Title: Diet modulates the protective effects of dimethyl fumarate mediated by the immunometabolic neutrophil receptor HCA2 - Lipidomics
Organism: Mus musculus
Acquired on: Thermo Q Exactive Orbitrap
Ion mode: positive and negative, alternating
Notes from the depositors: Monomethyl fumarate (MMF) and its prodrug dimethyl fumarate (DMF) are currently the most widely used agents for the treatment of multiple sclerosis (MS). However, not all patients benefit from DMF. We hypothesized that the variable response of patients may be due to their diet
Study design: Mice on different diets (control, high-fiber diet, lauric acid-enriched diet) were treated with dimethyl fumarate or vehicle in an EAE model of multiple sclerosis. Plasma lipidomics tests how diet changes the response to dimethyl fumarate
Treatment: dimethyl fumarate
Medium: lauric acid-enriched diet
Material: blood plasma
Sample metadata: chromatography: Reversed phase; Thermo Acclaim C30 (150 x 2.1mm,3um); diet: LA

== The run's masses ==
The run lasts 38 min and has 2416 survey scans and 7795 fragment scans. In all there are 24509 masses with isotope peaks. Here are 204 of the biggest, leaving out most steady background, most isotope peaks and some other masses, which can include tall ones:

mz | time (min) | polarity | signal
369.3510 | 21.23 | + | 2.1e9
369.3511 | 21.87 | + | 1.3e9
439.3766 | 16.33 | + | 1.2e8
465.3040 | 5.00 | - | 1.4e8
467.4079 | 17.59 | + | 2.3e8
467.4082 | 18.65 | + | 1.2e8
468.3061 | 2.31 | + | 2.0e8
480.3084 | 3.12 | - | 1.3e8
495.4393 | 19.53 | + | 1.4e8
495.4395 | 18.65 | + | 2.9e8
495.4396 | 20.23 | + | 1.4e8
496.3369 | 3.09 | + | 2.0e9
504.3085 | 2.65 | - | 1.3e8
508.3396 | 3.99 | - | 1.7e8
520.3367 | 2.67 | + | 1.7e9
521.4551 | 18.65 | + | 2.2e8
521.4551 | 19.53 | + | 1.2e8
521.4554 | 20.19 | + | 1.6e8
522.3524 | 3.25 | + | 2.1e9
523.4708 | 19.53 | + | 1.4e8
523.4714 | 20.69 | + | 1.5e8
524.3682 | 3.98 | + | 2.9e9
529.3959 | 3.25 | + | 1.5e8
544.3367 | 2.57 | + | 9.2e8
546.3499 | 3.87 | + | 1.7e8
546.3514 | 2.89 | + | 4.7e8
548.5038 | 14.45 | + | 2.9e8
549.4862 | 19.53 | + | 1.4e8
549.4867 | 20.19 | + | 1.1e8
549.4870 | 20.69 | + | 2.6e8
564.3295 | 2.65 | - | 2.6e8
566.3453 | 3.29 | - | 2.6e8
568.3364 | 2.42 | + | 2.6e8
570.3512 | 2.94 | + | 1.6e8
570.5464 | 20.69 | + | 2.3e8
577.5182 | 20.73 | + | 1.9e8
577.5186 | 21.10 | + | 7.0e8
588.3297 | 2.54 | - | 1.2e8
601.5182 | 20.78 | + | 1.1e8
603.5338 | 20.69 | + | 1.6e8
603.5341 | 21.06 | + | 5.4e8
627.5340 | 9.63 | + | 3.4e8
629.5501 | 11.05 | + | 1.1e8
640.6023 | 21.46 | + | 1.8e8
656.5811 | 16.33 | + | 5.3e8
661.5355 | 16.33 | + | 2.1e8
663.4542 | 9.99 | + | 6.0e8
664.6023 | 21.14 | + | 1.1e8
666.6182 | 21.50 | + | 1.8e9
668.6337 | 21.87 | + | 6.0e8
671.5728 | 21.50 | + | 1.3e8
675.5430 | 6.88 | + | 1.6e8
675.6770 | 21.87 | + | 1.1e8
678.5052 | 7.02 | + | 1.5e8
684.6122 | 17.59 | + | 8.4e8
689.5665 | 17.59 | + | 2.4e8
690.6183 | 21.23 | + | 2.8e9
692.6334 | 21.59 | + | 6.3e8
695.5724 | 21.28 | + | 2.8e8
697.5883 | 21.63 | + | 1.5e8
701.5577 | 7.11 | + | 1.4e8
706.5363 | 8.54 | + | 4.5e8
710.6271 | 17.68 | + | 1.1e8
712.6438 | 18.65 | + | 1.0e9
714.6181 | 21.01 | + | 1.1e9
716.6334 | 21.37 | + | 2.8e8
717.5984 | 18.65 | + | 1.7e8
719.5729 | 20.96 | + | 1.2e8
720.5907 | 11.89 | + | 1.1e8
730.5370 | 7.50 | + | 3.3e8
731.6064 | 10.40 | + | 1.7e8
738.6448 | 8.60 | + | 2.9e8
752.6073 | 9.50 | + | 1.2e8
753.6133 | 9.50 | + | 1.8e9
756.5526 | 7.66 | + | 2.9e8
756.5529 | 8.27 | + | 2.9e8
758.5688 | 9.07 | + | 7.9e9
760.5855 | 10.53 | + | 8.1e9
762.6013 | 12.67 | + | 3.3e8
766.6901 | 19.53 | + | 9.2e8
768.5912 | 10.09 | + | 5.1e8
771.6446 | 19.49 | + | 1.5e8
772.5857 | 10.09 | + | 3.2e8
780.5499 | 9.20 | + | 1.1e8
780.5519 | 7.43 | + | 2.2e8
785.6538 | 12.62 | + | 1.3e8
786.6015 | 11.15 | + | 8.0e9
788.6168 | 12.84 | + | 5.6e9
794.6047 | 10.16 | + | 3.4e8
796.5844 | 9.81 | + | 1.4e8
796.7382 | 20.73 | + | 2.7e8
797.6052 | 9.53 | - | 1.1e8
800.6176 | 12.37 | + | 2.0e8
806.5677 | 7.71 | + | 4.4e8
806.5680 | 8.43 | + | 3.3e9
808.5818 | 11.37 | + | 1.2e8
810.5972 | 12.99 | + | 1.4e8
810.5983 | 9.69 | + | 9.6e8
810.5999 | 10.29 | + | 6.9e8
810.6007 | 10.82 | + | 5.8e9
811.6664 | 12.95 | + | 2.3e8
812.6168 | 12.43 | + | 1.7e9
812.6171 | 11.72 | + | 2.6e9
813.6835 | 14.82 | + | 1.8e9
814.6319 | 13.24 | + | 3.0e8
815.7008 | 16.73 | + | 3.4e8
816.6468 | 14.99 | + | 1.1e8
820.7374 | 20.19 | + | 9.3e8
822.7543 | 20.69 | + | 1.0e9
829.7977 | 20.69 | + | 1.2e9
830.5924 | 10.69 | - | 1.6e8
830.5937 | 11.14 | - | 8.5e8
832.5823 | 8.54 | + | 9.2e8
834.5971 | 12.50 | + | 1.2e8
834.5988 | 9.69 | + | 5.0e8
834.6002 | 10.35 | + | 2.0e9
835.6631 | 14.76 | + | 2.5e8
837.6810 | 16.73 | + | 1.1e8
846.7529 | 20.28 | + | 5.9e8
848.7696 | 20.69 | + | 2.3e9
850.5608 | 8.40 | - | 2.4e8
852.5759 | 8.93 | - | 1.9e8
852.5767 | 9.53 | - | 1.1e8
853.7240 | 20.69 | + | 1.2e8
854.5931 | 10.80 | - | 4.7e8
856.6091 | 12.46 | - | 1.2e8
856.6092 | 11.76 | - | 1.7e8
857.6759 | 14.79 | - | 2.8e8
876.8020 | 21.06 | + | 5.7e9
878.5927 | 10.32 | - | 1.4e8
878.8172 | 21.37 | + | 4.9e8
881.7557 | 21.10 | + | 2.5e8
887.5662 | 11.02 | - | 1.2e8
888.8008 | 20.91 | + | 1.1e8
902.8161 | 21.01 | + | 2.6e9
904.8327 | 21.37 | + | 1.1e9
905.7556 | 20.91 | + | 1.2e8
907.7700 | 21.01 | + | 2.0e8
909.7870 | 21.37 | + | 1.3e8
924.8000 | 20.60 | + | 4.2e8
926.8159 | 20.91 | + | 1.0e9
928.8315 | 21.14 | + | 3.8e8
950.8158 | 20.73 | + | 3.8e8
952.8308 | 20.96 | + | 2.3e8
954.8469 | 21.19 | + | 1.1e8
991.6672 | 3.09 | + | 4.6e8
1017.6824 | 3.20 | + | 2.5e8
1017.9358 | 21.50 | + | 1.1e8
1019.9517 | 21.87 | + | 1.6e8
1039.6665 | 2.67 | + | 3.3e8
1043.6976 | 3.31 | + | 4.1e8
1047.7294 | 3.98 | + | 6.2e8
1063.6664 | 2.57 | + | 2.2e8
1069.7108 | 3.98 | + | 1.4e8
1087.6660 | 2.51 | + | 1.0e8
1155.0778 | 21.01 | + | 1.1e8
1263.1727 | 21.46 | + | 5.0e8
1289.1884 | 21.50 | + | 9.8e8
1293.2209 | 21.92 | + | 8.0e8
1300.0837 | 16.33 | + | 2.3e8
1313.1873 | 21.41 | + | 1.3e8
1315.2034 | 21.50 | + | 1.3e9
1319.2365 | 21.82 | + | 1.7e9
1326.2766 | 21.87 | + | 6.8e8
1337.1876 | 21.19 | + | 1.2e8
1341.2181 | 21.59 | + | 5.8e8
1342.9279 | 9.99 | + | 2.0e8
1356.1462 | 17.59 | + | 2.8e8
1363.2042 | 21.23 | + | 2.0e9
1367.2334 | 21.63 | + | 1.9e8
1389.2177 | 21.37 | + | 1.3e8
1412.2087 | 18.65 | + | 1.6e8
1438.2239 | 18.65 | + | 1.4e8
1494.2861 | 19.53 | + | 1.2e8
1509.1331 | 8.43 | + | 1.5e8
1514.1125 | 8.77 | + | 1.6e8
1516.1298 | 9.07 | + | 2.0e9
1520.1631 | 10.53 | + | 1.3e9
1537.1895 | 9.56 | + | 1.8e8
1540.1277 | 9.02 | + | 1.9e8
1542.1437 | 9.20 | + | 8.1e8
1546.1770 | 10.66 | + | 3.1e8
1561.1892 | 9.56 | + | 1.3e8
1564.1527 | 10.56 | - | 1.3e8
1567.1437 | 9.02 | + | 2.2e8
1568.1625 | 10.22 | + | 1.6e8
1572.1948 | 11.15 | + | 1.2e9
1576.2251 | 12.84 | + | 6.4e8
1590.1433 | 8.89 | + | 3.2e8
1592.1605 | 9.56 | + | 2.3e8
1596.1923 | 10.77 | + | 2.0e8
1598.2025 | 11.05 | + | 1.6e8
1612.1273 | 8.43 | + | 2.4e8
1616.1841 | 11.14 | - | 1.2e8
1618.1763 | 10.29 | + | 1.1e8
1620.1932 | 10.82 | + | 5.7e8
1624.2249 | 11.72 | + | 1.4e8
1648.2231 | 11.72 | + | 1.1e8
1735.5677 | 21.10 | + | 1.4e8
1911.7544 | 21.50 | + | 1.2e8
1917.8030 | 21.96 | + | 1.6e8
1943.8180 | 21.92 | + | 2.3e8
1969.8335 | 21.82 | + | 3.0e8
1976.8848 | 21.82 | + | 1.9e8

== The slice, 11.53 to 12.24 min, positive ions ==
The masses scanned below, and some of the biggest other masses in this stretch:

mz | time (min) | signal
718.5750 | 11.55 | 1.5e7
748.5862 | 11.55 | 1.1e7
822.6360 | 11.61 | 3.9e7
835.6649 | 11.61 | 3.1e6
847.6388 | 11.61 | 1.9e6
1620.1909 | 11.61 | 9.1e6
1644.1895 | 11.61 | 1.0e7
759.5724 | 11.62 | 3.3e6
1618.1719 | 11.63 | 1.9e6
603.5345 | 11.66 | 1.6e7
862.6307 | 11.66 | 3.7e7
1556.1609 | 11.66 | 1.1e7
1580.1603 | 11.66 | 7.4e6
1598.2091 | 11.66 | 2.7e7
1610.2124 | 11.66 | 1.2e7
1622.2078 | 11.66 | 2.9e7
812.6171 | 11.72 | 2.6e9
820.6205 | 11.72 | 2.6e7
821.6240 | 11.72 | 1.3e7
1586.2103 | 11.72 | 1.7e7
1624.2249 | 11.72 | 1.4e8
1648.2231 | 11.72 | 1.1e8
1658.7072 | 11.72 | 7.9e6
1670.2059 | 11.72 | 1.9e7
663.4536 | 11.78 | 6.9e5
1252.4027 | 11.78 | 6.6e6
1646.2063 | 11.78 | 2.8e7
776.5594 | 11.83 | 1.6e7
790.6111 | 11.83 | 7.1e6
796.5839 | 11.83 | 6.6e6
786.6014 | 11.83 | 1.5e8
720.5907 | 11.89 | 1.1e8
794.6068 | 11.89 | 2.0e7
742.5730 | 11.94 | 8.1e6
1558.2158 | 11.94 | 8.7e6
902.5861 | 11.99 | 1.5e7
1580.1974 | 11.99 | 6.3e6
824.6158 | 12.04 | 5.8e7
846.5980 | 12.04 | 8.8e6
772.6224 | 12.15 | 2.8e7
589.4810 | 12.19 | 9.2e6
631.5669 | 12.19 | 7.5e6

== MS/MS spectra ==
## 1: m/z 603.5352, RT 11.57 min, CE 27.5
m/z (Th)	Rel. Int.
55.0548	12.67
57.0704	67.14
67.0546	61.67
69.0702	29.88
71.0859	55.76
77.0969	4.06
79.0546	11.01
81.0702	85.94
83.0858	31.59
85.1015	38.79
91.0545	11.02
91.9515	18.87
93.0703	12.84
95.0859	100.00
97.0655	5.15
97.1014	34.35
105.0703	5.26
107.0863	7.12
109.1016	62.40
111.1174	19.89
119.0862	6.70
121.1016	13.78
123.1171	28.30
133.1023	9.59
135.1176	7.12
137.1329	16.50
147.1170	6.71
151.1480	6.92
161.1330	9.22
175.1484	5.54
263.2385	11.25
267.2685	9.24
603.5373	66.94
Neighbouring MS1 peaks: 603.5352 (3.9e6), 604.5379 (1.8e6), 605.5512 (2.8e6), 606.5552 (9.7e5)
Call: Likely formula C39H72O5 ([M+H-H2O]+, ion C39H71O4+). Confidence 0.85.
Peak formulas, by exact mass: 603.5373 = C39H71O4+ precursor; 267.2685 = C18H35O+; 263.2385 = C18H31O+; 175.1484 = C13H19+; 161.1330 = C12H17+; 151.1480 = C11H19+; 147.1170 = C11H15+; 137.1329 = C10H17+; 135.1176 = C10H15+; 133.1023 = C10H13+; 123.1171 = C9H15+; 121.1016 = C9H13+; 119.0862 = C9H11+; 111.1174 = C8H15+; 109.1016 = C8H13+; 107.0863 = C8H11+; 105.0703 = C8H9+; 97.1014 = C7H13+; 97.0655 = C6H9O+; 95.0859 = C7H11+; 93.0703 = C7H9+; 91.0545 = C7H7+; 85.1015 = C6H13+; 83.0858 = C6H11+; 81.0702 = C6H9+; 79.0546 = C6H7+; 71.0859 = C5H11+; 69.0702 = C5H9+; 67.0546 = C5H7+; 57.0704 = C4H9+; 55.0548 = C4H7+

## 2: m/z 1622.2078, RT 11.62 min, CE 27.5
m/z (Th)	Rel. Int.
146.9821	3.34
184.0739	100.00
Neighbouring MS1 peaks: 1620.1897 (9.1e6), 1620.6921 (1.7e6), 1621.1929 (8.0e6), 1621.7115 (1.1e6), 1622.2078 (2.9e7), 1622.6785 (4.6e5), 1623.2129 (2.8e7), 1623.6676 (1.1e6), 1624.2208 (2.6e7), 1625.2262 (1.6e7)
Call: Tentative composition C90H172N2NaO16P2+.

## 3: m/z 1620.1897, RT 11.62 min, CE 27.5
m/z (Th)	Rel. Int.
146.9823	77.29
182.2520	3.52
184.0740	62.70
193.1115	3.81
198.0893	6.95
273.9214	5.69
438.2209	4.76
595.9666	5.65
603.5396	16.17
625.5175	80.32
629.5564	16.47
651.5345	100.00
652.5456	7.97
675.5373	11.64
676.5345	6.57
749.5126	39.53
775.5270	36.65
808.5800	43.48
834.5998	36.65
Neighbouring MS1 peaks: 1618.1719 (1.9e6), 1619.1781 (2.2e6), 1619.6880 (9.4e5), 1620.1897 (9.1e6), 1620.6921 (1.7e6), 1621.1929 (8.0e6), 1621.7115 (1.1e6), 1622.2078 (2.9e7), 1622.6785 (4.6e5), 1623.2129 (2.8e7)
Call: Tentative composition C92H169N2O16P2+. Another ion of the same compound would help confirm this. Much of the strong signal is not assigned to this ion.

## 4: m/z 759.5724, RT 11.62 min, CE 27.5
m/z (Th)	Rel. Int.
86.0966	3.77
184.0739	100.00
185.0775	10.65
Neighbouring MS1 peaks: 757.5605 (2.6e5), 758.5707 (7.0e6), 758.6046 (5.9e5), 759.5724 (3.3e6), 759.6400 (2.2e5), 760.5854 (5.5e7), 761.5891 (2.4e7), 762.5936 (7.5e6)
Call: Likely the lipid PC 34:2 (C42H80NO8P, [M+H]+). The selected precursor is its M+1 isotope peak. Confidence 0.78.

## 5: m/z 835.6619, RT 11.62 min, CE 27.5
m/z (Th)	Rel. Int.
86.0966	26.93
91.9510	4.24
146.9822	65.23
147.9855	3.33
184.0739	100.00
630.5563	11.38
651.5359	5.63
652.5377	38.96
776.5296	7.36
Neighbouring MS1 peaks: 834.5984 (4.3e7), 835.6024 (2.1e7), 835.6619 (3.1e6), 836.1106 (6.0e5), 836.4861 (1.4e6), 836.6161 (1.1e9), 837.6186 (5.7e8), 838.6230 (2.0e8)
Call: Likely the lipid SM 44:5;O2 (C49H91N2O6P, [M+H]+). Confidence 0.70. The spectrum may be mixed.
Peak formulas, by exact mass: 184.0739 = C5H15NO4P+; 86.0966 = C5H12N+

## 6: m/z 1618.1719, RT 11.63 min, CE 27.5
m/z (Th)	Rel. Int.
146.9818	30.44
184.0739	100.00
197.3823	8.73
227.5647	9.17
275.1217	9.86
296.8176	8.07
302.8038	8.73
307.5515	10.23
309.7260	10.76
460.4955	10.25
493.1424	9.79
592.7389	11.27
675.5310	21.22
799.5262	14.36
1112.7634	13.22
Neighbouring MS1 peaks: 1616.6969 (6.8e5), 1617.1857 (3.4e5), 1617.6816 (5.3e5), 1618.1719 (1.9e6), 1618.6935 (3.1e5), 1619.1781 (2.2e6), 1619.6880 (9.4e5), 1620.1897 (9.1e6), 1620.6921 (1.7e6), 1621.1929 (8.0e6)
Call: Tentative composition C90H168N2NaO16P2+.

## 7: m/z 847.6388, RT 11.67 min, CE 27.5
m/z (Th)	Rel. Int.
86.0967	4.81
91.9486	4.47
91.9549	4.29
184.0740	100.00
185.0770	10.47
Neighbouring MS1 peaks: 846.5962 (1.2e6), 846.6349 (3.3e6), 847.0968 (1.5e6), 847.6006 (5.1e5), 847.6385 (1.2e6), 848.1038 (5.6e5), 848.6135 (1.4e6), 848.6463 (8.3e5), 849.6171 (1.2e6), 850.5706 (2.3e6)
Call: Lipid PC O-42:7 (C50H88NO7P, [M+H]+); chains and positions are not fixed. The selected precursor is its M+1 isotope peak. Confidence 0.92.

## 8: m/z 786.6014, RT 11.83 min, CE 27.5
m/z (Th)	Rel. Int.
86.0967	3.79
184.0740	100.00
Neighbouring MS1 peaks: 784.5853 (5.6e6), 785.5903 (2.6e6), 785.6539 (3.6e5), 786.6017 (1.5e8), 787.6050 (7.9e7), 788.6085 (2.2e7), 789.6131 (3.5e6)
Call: Composition C44H85NO8P+; not identified further. Confidence 1.00.
Peak formulas, by exact mass: 184.0740 = C5H15NO4P+

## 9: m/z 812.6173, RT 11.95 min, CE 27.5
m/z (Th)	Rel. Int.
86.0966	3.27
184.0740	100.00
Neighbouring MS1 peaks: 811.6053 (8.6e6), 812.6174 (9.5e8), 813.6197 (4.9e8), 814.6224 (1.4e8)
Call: Lipid PC 38:3 (C46H86NO8P, [M+H]+); chains and positions are not fixed. Confidence 0.96.
Peak formulas, by exact mass: 184.0740 = C5H15NO4P+

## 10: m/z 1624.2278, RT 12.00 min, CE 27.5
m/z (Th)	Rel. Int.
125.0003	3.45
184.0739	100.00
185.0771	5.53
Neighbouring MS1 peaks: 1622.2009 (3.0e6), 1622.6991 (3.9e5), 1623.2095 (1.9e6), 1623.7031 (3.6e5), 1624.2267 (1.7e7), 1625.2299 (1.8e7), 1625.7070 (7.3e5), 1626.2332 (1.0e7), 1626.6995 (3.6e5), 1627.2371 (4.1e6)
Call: Appears at about the same time as scan 9, and together they fit one molecule, C46H86NO8P, as [M+H]+ there and [2M+H]+ here. Likely the lipid PC 38:3 (C46H86NO8P, [2M+H]+). Another ion of the same compound would help confirm this. Confidence 0.81.
Peak formulas, by exact mass: 184.0739 = C5H15NO4P+

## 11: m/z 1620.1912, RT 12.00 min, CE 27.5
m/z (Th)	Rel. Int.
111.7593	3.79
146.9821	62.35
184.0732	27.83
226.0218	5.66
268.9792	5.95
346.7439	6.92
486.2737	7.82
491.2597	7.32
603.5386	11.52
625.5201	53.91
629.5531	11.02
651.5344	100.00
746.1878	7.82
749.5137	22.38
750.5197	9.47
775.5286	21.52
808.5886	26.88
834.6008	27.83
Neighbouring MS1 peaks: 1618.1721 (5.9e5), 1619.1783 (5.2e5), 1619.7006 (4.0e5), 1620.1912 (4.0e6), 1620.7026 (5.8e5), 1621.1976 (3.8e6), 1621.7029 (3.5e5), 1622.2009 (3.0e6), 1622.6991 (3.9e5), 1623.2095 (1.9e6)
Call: Composition C92H169N2O16P2+; not identified further. Another ion of the same compound would help confirm this. Much of the strong signal is not assigned to this ion.

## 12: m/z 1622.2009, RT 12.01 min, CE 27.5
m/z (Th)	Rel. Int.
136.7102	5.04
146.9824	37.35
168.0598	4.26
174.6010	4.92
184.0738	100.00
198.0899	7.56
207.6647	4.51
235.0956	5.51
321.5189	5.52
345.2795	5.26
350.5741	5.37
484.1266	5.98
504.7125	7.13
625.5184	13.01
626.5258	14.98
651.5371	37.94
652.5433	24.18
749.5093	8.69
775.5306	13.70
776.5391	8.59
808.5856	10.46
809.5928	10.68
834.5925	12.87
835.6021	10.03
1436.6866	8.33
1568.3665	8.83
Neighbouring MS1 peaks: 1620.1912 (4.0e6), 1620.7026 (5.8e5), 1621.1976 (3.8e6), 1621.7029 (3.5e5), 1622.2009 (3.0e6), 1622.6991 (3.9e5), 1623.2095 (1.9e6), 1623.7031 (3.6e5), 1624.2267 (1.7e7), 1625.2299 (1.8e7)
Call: Composition C90H172N2NaO16P2+; not identified further. Another ion of the same compound would help confirm this. Much of the strong signal is not assigned to this ion.

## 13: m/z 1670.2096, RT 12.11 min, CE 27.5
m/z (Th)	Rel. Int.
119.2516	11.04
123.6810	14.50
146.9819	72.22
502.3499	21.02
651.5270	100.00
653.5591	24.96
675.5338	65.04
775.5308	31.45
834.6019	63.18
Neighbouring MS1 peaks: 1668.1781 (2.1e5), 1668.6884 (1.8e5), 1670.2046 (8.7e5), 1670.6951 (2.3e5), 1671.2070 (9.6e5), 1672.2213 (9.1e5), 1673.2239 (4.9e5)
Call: Tentative composition C94H172N2NaO16P2+. Another ion of the same compound would help confirm this. Much of the strong signal is not assigned to this ion.

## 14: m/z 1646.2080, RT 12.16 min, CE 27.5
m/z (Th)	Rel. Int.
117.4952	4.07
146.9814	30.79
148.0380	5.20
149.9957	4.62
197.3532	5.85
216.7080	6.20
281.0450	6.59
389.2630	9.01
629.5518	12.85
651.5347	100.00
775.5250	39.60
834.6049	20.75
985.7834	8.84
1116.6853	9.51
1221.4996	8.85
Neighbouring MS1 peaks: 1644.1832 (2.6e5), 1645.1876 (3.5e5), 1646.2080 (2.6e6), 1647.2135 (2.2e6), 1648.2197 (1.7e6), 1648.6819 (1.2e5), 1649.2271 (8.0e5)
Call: This mass peaks at the same time as that of scan 9, and the two masses fit one molecule, C46H86NO8P, as [M+H]+ there and [2M+Na]+ here. That would make the ion C92H172N2NaO16P2+.

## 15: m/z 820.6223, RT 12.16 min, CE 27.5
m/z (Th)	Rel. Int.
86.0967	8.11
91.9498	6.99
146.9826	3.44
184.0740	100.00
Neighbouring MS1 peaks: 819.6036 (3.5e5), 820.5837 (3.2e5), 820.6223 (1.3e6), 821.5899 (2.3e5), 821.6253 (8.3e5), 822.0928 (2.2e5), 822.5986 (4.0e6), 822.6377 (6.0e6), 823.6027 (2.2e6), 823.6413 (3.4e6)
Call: Likely formula C48H86NO7P ([M+H]+, ion C48H87NO7P+). Confidence 0.83. Likely class: Glycerophospholipids.
Peak formulas, by exact mass: 184.0740 = C5H15NO4P+; 86.0967 = C5H12N+

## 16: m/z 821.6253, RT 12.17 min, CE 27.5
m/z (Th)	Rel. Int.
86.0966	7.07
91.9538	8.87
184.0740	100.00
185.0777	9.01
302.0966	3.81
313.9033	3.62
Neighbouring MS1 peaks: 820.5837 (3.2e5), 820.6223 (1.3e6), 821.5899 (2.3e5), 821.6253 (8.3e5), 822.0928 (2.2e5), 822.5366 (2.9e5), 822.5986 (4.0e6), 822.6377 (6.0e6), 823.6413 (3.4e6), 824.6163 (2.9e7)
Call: Likely the lipid PC O-40:6 (C48H86NO7P, [M+H]+). The selected precursor is its M+1 isotope peak. Confidence 0.79.

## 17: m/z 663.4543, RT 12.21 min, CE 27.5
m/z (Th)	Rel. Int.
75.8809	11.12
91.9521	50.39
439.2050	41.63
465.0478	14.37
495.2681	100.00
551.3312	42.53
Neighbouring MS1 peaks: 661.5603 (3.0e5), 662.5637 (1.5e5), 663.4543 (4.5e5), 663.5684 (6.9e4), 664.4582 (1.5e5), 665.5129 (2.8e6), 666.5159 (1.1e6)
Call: Likely Tris(2,4-di-tert-butylphenyl)phosphate, CC(C)(C)c1ccc(OP(=O)(Oc2ccc(C(C)(C)C)cc2C(C)(C)C)Oc2ccc(C(C)(C)C)cc2C(C)(C)C)c(C(C)(C)C)c1 (C42H63O4P, [M+H]+). Confidence 0.76.
Peak formulas, by exact mass: 551.3312 = C34H48O4P+; 495.2681 = C30H40O4P+; 439.2050 = C26H32O4P+
Candidates for C42H63O4P [M+H]+, with the chance of each: 0.76 Tris(2,4-di-tert-butylphenyl)phosphate, CC(C)(C)c1ccc(OP(=O)(Oc2ccc(C(C)(C)C)cc2C(C)(C)C)Oc2ccc(C(C)(C)C)cc2C(C)(C)C)c(C(C)(C)C)c1; 0.04 tris(3,5-ditert-butylphenyl) phosphate, CC(C)(C)c1cc(OP(=O)(Oc2cc(C(C)(C)C)cc(C(C)(C)C)c2)Oc2cc(C(C)(C)C)cc(C(C)(C)C)c2)cc(C(C)(C)C)c1; 0.20 something else

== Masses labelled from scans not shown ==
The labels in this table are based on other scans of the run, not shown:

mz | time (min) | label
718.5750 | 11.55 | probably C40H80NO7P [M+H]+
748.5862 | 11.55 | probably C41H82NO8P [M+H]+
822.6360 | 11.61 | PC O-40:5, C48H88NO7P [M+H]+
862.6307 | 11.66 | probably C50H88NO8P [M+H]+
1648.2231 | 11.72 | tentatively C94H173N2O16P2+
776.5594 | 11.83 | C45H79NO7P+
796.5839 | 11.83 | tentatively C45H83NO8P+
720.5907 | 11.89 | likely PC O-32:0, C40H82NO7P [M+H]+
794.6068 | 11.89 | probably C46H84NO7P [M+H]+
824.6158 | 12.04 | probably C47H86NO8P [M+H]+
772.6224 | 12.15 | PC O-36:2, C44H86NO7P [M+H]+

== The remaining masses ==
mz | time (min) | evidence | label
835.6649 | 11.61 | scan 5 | likely SM 44:5;O2, C49H91N2O6P [M+H]+ (the spectrum may be mixed)
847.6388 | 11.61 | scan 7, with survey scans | probably an isotope peak of 846.6349
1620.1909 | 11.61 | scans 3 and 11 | tentatively C92H169N2O16P2+ (the spectrum may be mixed)
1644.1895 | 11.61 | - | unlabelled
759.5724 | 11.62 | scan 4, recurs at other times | perhaps an isotope peak of C42H81NO8P+ (perhaps background, or a peak's tail)
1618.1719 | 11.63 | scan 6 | tentatively C90H168N2NaO16P2+
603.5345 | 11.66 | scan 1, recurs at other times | probably C39H72O5 [M+H-H2O]+ (perhaps background, or a peak's tail)
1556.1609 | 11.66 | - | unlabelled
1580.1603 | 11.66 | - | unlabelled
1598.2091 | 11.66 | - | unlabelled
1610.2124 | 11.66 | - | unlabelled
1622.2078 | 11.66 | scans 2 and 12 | tentatively C90H172N2NaO16P2+
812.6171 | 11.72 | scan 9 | PC 38:3, C46H86NO8P [M+H]+
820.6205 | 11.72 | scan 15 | probably C48H86NO7P [M+H]+
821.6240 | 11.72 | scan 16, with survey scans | probably an isotope peak of 820.6205
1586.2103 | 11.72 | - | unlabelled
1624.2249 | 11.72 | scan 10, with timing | probably [2M+H]+ of the molecule that gives 812.6171 (PC 38:3)
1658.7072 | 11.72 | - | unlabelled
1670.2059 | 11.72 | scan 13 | tentatively C94H172N2NaO16P2+ (the spectrum may be mixed)
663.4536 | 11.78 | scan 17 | likely Tris(2,4-di-tert-butylphenyl)phosphate, C42H63O4P [M+H]+, usually a lab contaminant
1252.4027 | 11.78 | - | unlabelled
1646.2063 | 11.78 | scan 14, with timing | probably [2M+Na]+ of the molecule that gives 812.6171 (PC 38:3)
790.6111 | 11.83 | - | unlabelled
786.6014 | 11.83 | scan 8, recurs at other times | C44H85NO8P+ (perhaps background, or a peak's tail)
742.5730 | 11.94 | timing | probably [M+Na]+ of the molecule that gives 720.5907 (likely PC O-32:0)
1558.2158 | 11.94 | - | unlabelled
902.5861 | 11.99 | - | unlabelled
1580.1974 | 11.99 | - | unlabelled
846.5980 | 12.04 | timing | probably [M+Na]+ of the molecule that gives 824.6158 (C47H86NO8P)
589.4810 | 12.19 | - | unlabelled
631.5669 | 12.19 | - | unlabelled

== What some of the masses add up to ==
- At 11.72 min, 3 masses probably come from one molecule, PC 38:3 (C46H86NO8P): 812.6171 [M+H]+, 1624.2249 [2M+H]+ and 1646.2063 [2M+Na]+.
- At 11.89 min, 2 masses probably come from one molecule, likely PC O-32:0 (C40H82NO7P): 720.5907 [M+H]+ and 742.5730 [M+Na]+.
- At 12.04 min, 2 masses probably come from one molecule, C47H86NO8P: 824.6158 [M+H]+ and 846.5980 [M+Na]+.